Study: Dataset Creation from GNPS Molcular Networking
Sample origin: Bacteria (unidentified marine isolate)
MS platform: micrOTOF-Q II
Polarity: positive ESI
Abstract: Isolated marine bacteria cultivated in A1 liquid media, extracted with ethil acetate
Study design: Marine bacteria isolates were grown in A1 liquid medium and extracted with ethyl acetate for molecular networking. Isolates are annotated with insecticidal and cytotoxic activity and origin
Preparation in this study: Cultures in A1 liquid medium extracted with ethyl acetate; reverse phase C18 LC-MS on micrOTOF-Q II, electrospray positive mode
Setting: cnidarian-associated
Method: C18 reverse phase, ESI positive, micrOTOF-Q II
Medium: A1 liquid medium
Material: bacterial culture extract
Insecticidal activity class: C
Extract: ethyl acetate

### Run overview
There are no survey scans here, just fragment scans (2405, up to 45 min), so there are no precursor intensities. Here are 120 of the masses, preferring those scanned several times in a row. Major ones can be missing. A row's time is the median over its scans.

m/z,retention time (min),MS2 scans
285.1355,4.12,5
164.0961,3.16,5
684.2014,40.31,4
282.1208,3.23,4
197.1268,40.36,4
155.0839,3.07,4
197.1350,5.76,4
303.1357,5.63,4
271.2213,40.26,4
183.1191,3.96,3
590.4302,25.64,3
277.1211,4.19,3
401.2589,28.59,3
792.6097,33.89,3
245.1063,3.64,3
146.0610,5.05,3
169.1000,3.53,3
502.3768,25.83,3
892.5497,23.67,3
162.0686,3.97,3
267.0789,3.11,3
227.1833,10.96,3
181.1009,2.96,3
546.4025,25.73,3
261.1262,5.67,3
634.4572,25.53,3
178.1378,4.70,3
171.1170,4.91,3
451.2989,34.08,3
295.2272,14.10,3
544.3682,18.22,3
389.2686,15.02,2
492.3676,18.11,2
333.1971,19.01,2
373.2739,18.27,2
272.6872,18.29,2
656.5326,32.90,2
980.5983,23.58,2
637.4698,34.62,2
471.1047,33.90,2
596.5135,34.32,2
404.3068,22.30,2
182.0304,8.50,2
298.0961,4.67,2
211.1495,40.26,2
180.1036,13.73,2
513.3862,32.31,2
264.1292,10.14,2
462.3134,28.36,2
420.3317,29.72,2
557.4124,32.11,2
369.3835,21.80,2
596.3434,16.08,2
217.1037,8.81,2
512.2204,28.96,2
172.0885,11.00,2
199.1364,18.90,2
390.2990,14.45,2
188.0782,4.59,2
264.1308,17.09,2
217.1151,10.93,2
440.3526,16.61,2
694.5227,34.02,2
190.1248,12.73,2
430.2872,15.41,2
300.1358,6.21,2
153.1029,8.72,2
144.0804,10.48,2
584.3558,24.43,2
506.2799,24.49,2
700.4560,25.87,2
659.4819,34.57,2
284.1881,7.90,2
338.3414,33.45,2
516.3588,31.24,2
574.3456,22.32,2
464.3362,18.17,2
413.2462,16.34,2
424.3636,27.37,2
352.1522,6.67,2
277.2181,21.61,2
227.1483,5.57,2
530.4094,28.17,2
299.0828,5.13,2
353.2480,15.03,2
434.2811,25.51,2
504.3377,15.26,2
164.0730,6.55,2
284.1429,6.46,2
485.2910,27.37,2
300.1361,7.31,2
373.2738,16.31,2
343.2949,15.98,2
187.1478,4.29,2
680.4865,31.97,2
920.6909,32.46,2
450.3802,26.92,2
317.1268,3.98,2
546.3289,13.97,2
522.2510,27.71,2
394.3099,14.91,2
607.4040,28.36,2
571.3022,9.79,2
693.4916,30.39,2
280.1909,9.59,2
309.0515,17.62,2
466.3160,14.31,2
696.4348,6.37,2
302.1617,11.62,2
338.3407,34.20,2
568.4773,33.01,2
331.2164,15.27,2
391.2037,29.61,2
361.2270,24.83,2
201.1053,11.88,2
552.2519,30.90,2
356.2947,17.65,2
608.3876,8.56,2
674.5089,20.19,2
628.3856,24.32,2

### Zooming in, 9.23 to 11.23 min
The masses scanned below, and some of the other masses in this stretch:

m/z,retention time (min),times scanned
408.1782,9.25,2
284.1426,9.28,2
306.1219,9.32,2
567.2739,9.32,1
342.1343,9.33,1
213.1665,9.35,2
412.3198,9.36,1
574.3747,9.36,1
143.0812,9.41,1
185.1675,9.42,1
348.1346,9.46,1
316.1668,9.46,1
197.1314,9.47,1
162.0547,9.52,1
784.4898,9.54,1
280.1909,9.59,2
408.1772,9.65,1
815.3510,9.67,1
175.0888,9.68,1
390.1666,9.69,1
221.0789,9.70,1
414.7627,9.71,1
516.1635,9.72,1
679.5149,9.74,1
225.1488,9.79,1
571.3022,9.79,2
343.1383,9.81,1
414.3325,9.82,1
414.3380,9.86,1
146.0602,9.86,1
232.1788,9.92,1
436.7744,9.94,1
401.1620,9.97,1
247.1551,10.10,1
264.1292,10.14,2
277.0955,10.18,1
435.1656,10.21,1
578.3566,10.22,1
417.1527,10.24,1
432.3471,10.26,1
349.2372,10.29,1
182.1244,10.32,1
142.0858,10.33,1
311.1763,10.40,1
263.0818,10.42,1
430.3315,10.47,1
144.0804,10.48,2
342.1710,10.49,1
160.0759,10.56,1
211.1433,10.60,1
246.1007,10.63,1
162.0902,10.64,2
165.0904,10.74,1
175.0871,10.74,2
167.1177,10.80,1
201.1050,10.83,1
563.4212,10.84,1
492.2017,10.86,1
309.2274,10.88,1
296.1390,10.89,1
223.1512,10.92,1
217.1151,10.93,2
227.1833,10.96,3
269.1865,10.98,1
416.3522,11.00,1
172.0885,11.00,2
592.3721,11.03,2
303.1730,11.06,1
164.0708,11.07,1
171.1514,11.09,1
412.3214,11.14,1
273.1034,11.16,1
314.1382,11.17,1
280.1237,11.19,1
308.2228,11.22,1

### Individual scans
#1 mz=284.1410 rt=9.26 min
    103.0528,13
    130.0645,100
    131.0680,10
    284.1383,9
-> [M+H]+ of C16H17N3O2; a weak lead is cyclo(L-Trp-L-Pro), O=C1NC(Cc2c[nH]c3ccccc23)C(=O)N2CCCC12 or something close to it.
Ranked candidates for C16H17N3O2 [M+H]+: cyclo(L-Trp-L-Pro), O=C1NC(Cc2c[nH]c3ccccc23)C(=O)N2CCCC12 40% | something else 60%
Assigned peaks: 284.1383 = C16H18N3O2+ precursor | 130.0645 = C9H8N+ | 103.0528 = C8H7+

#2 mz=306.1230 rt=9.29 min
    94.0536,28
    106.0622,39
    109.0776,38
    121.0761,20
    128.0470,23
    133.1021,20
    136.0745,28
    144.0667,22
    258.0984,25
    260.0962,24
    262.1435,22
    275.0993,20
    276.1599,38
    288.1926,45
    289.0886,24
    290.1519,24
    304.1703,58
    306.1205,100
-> Composition C16H17N3NaO2+; not identified further. Another ion of the same compound would help confirm this.

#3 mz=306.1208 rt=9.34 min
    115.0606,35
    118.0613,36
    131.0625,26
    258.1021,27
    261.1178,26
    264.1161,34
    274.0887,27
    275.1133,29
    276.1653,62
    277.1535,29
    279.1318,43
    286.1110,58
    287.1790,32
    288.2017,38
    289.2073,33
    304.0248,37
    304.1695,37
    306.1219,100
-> Composition C16H17N3NaO2+; not identified further. Another ion of the same compound would help confirm this. Some main peaks are unassigned, so the spectrum may be mixed.

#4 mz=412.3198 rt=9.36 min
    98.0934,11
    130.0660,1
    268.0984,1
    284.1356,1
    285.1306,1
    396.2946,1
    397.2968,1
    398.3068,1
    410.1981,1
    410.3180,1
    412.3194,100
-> Composition C27H42NO2+; not identified further.

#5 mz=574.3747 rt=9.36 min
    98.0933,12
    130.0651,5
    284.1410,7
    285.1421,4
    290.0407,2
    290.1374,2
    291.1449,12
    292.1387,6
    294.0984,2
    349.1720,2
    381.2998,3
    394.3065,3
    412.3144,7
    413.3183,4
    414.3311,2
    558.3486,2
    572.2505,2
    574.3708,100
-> Likely formula C33H51NO7 ([M+H]+, ion C33H52NO7+). A better scan would help confirm this.
Assigned peaks: 574.3708 = C33H52NO7+ precursor | 413.3183 = C31H41+ | 394.3065 = C27H40NO+ | 381.2998 = C23H41O4+ | 294.0984 = C14H16NO6+ | 292.1387 = C12H22NO7+ | 290.1374 = C16H20NO4+ | 284.1410 = C21H18N+ | 130.0651 = C9H8N+

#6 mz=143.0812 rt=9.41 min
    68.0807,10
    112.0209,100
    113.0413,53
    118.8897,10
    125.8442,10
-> Ion formula probably C6H11N2O2+. Some main peaks are unassigned, so the spectrum may be mixed.

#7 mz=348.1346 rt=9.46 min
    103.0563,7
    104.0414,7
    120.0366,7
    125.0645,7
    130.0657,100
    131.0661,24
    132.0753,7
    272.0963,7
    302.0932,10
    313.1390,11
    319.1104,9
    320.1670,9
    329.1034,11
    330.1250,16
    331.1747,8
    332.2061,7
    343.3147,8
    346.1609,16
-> Likely formula C20H17N3O3 ([M+H]+, ion C20H18N3O3+). A better scan would help confirm this.
Assigned peaks: 330.1250 = C20H16N3O2+ loss of H2O | 302.0932 = C18H12N3O2+ loss of C2H6O | 132.0753 = C4H10N3O2+ | 130.0657 = C9H8N+

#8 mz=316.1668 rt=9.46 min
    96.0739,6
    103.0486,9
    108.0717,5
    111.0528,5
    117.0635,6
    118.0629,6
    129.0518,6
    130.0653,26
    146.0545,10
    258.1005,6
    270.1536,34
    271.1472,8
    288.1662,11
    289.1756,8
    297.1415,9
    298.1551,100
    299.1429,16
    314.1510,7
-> Likely formula C17H21N3O3 ([M+H]+, ion C17H22N3O3+). A better scan would help confirm this.
Ranked candidates for C17H21N3O3 [M+H]+: CC(C)CC1NC(=O)C2CC3(O)c4ccccc4NC3N2C1=O 13% | something else 87%
Assigned peaks: 298.1551 = C17H20N3O2+ loss of H2O | 288.1662 = C16H22N3O2+ loss of CO | 146.0545 = C4H8N3O3+ | 130.0653 = C9H8N+ | 118.0629 = C8H8N+ | 117.0635 = C4H9N2O2+ | 103.0486 = C3H7N2O2+

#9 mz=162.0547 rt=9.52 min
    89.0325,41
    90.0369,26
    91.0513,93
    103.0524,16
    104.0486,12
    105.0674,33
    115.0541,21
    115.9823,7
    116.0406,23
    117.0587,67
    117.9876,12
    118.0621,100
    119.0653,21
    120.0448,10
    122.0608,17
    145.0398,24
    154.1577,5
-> Likely formula C9H7NO2 ([M+H]+, ion C9H8NO2+). Some main peaks are unassigned, so the spectrum may be mixed.

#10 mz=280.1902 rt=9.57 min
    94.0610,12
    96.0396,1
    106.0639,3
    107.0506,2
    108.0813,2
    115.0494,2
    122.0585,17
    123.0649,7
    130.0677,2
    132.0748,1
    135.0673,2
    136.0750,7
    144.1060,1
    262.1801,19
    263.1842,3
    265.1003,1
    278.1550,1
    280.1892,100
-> Likely formula C16H25NO3 ([M+H]+, ion C16H26NO3+).
Assigned peaks: 280.1892 = C16H26NO3+ precursor | 262.1801 = C16H24NO2+ loss of H2O | 136.0750 = C8H10NO+ | 122.0585 = C7H8NO+ | 108.0813 = C7H10N+ | 106.0639 = C7H8N+

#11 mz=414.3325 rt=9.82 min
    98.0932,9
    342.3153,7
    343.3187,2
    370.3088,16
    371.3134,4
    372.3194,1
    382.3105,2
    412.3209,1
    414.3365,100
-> Likely formula C27H43NO2 ([M+H]+, ion C27H44NO2+).
Ranked candidates for C27H43NO2 [M+H]+: Ziebeimine, CC1CCC2C(C)C3=C(CN2C1)C1CC2C(CC(O)C4CC(O)CCC42C)C1CC3 22% | Rubijervine, CC1CCC2C(C)C3C(CC4C5CC=C6CC(O)CCC6(C)C5CC(O)C43C)N2C1 14% | something else 64%
Assigned peaks: 414.3365 = C27H44NO2+ precursor | 382.3105 = C26H40NO+ loss of CH4O | 370.3088 = C25H40NO+ loss of C2H4O | 342.3153 = C24H40N+ loss of C3H4O2

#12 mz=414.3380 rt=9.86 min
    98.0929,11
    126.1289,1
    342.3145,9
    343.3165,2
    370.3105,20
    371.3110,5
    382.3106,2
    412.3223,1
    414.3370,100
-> Likely formula C27H43NO2 ([M+H]+, ion C27H44NO2+).
Ranked candidates for C27H43NO2 [M+H]+: Ziebeimine, CC1CCC2C(C)C3=C(CN2C1)C1CC2C(CC(O)C4CC(O)CCC42C)C1CC3 22% | Rubijervine, CC1CCC2C(C)C3C(CC4C5CC=C6CC(O)CCC6(C)C5CC(O)C43C)N2C1 14% | something else 64%
Assigned peaks: 414.3370 = C27H44NO2+ precursor | 382.3106 = C26H40NO+ loss of CH4O | 370.3105 = C25H40NO+ loss of C2H4O | 342.3145 = C24H40N+ loss of C3H4O2 | 126.1289 = C8H16N+

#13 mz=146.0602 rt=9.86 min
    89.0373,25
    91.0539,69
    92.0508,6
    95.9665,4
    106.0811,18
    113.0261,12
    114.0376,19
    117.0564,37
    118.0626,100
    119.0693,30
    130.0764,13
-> Composition C9H8NO+; not identified further. A better scan would help confirm this.

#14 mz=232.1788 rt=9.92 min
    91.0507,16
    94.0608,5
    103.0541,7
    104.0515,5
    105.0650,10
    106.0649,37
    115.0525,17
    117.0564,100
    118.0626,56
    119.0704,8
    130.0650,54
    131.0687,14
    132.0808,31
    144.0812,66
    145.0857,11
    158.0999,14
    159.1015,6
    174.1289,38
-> Composition C14H22N3+; not identified further.
Assigned peaks: 174.1289 = C12H16N+ loss of C2H6N2 | 144.0812 = C10H10N+ loss of C4H12N2 | 132.0808 = C9H10N+ | 130.0650 = C9H8N+ | 115.0525 = C9H7+ | 106.0649 = C7H8N+ | 103.0541 = C8H7+

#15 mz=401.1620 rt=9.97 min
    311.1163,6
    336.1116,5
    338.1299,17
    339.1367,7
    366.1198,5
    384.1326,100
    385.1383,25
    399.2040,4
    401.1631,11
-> Ion formula probably C23H21N4O3+.
Assigned peaks: 401.1631 = C23H21N4O3+ precursor | 384.1326 = C23H18N3O3+ loss of NH3 | 366.1198 = C23H16N3O2+ loss of H2O + NH3 | 338.1299 = C22H16N3O+ loss of CH5NO2 | 336.1116 = C22H14N3O+ | 311.1163 = C21H15N2O+ loss of C2H6N2O2

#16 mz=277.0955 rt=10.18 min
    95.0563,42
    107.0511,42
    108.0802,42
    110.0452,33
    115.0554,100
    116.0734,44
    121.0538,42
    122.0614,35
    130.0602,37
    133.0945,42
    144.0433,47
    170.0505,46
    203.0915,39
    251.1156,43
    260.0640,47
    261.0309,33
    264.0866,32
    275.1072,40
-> Ion formula probably C15H14N2NaO2+. Another ion of the same compound would help confirm this.

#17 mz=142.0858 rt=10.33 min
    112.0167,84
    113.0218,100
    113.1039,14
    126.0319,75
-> Ion formula probably C7H12NO2+. Some main peaks are unassigned, so the spectrum may be mixed.

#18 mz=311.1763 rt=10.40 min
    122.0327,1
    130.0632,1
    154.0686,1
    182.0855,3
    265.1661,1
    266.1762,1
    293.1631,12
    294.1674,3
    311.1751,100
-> Likely formula C19H22N2O2 ([M+H]+, ion C19H23N2O2+). A better scan would help confirm this.
Ranked candidates for C19H22N2O2 [M+H]+: O=C(O)CCCCCCCc1nccc2c1[nH]c1ccccc12 (in silico) 14% | 9-cyclopenta[f]indazol-3-ylnonanoic acid, O=C(O)CCCCCCCCC1=NN=c2cc3c(cc21)=CC=C3 10% | something else 76%
Assigned peaks: 311.1751 = C19H23N2O2+ precursor | 293.1631 = C19H21N2O+ loss of H2O | 265.1661 = C18H21N2+ loss of CH2O2 | 130.0632 = C9H8N+

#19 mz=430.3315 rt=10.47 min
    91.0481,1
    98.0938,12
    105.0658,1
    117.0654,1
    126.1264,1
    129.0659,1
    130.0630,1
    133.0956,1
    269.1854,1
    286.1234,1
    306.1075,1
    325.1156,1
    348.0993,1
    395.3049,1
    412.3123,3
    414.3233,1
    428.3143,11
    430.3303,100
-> Ion formula probably C27H44NO3+.

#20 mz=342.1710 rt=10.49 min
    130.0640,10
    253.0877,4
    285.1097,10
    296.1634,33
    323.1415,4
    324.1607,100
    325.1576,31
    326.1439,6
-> Composition C20H24NO4+; not identified further.
Assigned peaks: 324.1607 = C20H22NO3+ loss of H2O | 296.1634 = C19H22NO2+ loss of CH2O2 | 285.1097 = C17H17O4+ loss of C3H7N | 130.0640 = C9H8N+

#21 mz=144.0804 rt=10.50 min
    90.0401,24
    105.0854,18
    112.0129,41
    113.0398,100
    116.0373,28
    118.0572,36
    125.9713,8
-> Ion formula probably C10H10N+. Possibly formed in the source. Some main peaks are unassigned, so the spectrum may be mixed.

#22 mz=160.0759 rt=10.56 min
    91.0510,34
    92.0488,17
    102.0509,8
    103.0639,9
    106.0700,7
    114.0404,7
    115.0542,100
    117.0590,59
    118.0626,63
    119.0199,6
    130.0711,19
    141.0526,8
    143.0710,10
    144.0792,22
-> Likely formula C10H9NO ([M+H]+, ion C10H10NO+). Some main peaks are unassigned, so the spectrum may be mixed.

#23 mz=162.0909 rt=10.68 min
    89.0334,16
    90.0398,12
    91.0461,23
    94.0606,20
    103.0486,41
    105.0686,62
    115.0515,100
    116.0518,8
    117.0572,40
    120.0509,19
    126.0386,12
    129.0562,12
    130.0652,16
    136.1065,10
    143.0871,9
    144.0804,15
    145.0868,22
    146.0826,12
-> Likely formula C10H11NO ([M+H]+, ion C10H12NO+). Some main peaks are unassigned, so the spectrum may be mixed.

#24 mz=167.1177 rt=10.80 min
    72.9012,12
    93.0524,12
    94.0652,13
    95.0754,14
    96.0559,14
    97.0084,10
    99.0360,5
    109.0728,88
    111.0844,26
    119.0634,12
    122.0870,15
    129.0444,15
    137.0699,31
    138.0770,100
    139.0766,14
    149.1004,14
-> Likely formula C9H14N2O ([M+H]+, ion C9H15N2O+). Some main peaks are unassigned, so the spectrum may be mixed.

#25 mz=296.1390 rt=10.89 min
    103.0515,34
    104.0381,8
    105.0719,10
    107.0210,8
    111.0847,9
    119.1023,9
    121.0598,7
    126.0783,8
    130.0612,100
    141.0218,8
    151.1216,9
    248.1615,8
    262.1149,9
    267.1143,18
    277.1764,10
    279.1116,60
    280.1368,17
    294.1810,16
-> Likely formula C17H17N3O2 ([M+H]+, ion C17H18N3O2+).
Assigned peaks: 279.1116 = C17H15N2O2+ loss of NH3 | 267.1143 = C16H15N2O2+ loss of CH3N | 130.0612 = C4H8N3O2+ | 103.0515 = C3H7N2O2+

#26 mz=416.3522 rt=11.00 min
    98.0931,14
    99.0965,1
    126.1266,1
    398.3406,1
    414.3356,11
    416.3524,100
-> Composition C27H46NO2+; not identified further.

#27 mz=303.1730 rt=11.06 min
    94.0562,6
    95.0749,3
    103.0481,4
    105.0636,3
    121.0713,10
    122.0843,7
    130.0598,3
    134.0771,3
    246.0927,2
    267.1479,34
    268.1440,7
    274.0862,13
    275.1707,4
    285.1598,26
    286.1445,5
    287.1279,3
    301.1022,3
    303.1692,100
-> Ion formula probably C17H23N2O3+.
Ranked candidates for C17H19NO3 [M+NH4]+: Norcodeine, COc1ccc2c3c1OC1C(O)C=CC4C(C2)NCCC341 10% | something else 90%
Assigned peaks: 303.1692 = C17H23N2O3+ precursor | 286.1445 = C17H20NO3+ loss of NH3 | 285.1598 = C17H21N2O2+ loss of H2O | 267.1479 = C17H19N2O+ loss of 2 H2O | 105.0636 = C3H9N2O2+ | 103.0481 = C3H7N2O2+

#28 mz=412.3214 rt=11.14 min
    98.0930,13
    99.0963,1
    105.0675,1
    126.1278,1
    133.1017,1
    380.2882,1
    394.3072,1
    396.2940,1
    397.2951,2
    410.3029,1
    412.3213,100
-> Composition C27H42NO2+; not identified further.

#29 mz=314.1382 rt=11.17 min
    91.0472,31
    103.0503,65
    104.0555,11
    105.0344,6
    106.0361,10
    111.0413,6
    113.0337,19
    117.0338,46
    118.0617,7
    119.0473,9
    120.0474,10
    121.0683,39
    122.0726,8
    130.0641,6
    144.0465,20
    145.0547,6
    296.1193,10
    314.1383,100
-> Composition C18H20NO4+; not identified further. A better scan would help confirm this. Some main peaks are unassigned, so the spectrum may be mixed.

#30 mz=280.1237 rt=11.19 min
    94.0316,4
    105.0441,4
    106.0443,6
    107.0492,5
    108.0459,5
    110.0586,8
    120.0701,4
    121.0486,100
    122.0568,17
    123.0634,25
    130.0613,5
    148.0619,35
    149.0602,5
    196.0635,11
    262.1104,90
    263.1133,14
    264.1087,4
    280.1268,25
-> Likely formula C12H17N5OS ([M+H]+, ion C12H18N5OS+).
Ranked candidates for C12H17N5OS [M+H]+: CSc1nc(NCC=C(C)CO)c2c(ncn2C)n1 13% | something else 87%
Assigned peaks: 262.1104 = C12H16N5S+ loss of H2O | 196.0635 = C7H10N5S+ loss of C5H8O | 148.0619 = C6H6N5+ | 121.0486 = C5H5N4+ | 110.0586 = C6H8NO+ | 107.0492 = C7H7O+ | 105.0441 = C6H5N2+ | 94.0316 = C2H8NOS+

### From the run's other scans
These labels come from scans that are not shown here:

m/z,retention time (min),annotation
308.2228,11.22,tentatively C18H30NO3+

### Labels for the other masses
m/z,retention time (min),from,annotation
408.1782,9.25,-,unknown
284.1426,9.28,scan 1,"tentatively cyclo(L-Trp-L-Pro) or an isomer, C16H17N3O2 [M+H]+"
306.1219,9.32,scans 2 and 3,probably C16H17N3NaO2+
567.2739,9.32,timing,probably [2M+H]+ of the molecule that gives 284.1426 (tentatively cyclo(L-Trp-L-Pro) or an isomer)
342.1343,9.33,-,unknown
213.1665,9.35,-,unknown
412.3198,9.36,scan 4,probably C27H42NO2+
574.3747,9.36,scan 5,probably C33H51NO7 [M+H]+
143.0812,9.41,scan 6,tentatively C6H11N2O2+ (the spectrum may be mixed)
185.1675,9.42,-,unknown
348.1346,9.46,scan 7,probably C20H17N3O3 [M+H]+
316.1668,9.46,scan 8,probably C17H21N3O3 [M+H]+
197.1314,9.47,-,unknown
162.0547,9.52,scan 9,probably C9H7NO2 [M+H]+ (the spectrum may be mixed)
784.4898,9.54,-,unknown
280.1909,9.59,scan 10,probably C16H25NO3 [M+H]+
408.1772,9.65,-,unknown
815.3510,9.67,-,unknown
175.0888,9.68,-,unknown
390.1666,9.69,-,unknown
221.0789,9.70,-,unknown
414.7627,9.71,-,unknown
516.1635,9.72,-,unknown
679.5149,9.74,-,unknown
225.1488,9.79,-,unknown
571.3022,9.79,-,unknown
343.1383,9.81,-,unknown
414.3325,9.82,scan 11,probably C27H43NO2 [M+H]+
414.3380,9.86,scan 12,probably C27H43NO2 [M+H]+
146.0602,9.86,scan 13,probably C9H8NO+
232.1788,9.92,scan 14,C14H22N3+
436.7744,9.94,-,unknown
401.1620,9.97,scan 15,tentatively C23H21N4O3+
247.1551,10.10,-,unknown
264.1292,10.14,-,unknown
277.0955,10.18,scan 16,tentatively C15H14N2NaO2+
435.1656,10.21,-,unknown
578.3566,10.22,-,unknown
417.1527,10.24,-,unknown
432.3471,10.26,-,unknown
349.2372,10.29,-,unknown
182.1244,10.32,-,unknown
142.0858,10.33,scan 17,tentatively C7H12NO2+ (the spectrum may be mixed)
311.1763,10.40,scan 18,probably C19H22N2O2 [M+H]+
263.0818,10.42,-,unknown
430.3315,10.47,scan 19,tentatively C27H44NO3+
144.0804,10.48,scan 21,tentatively C10H10N+ (the spectrum may be mixed)
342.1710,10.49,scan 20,C20H24NO4+
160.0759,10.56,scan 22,probably C10H9NO [M+H]+ (the spectrum may be mixed)
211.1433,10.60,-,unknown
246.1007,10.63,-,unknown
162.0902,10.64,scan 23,probably C10H11NO [M+H]+ (the spectrum may be mixed)
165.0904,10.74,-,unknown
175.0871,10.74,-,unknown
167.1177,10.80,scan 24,probably C9H14N2O [M+H]+ (the spectrum may be mixed)
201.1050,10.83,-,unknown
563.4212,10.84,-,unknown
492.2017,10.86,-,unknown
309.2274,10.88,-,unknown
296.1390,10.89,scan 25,probably C17H17N3O2 [M+H]+
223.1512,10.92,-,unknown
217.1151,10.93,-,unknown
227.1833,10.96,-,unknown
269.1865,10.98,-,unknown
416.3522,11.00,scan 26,probably C27H46NO2+
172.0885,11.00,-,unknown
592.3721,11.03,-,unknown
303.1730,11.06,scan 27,tentatively C17H23N2O3+
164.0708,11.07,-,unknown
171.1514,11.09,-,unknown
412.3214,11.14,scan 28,probably C27H42NO2+
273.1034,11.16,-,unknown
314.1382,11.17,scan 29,probably C18H20NO4+ (the spectrum may be mixed)
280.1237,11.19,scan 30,probably C12H17N5OS [M+H]+

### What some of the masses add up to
- At 9.28 min, 2 masses probably come from one molecule, tentatively cyclo(L-Trp-L-Pro) or an isomer (C16H17N3O2): 284.1426 [M+H]+ and 567.2739 [2M+H]+.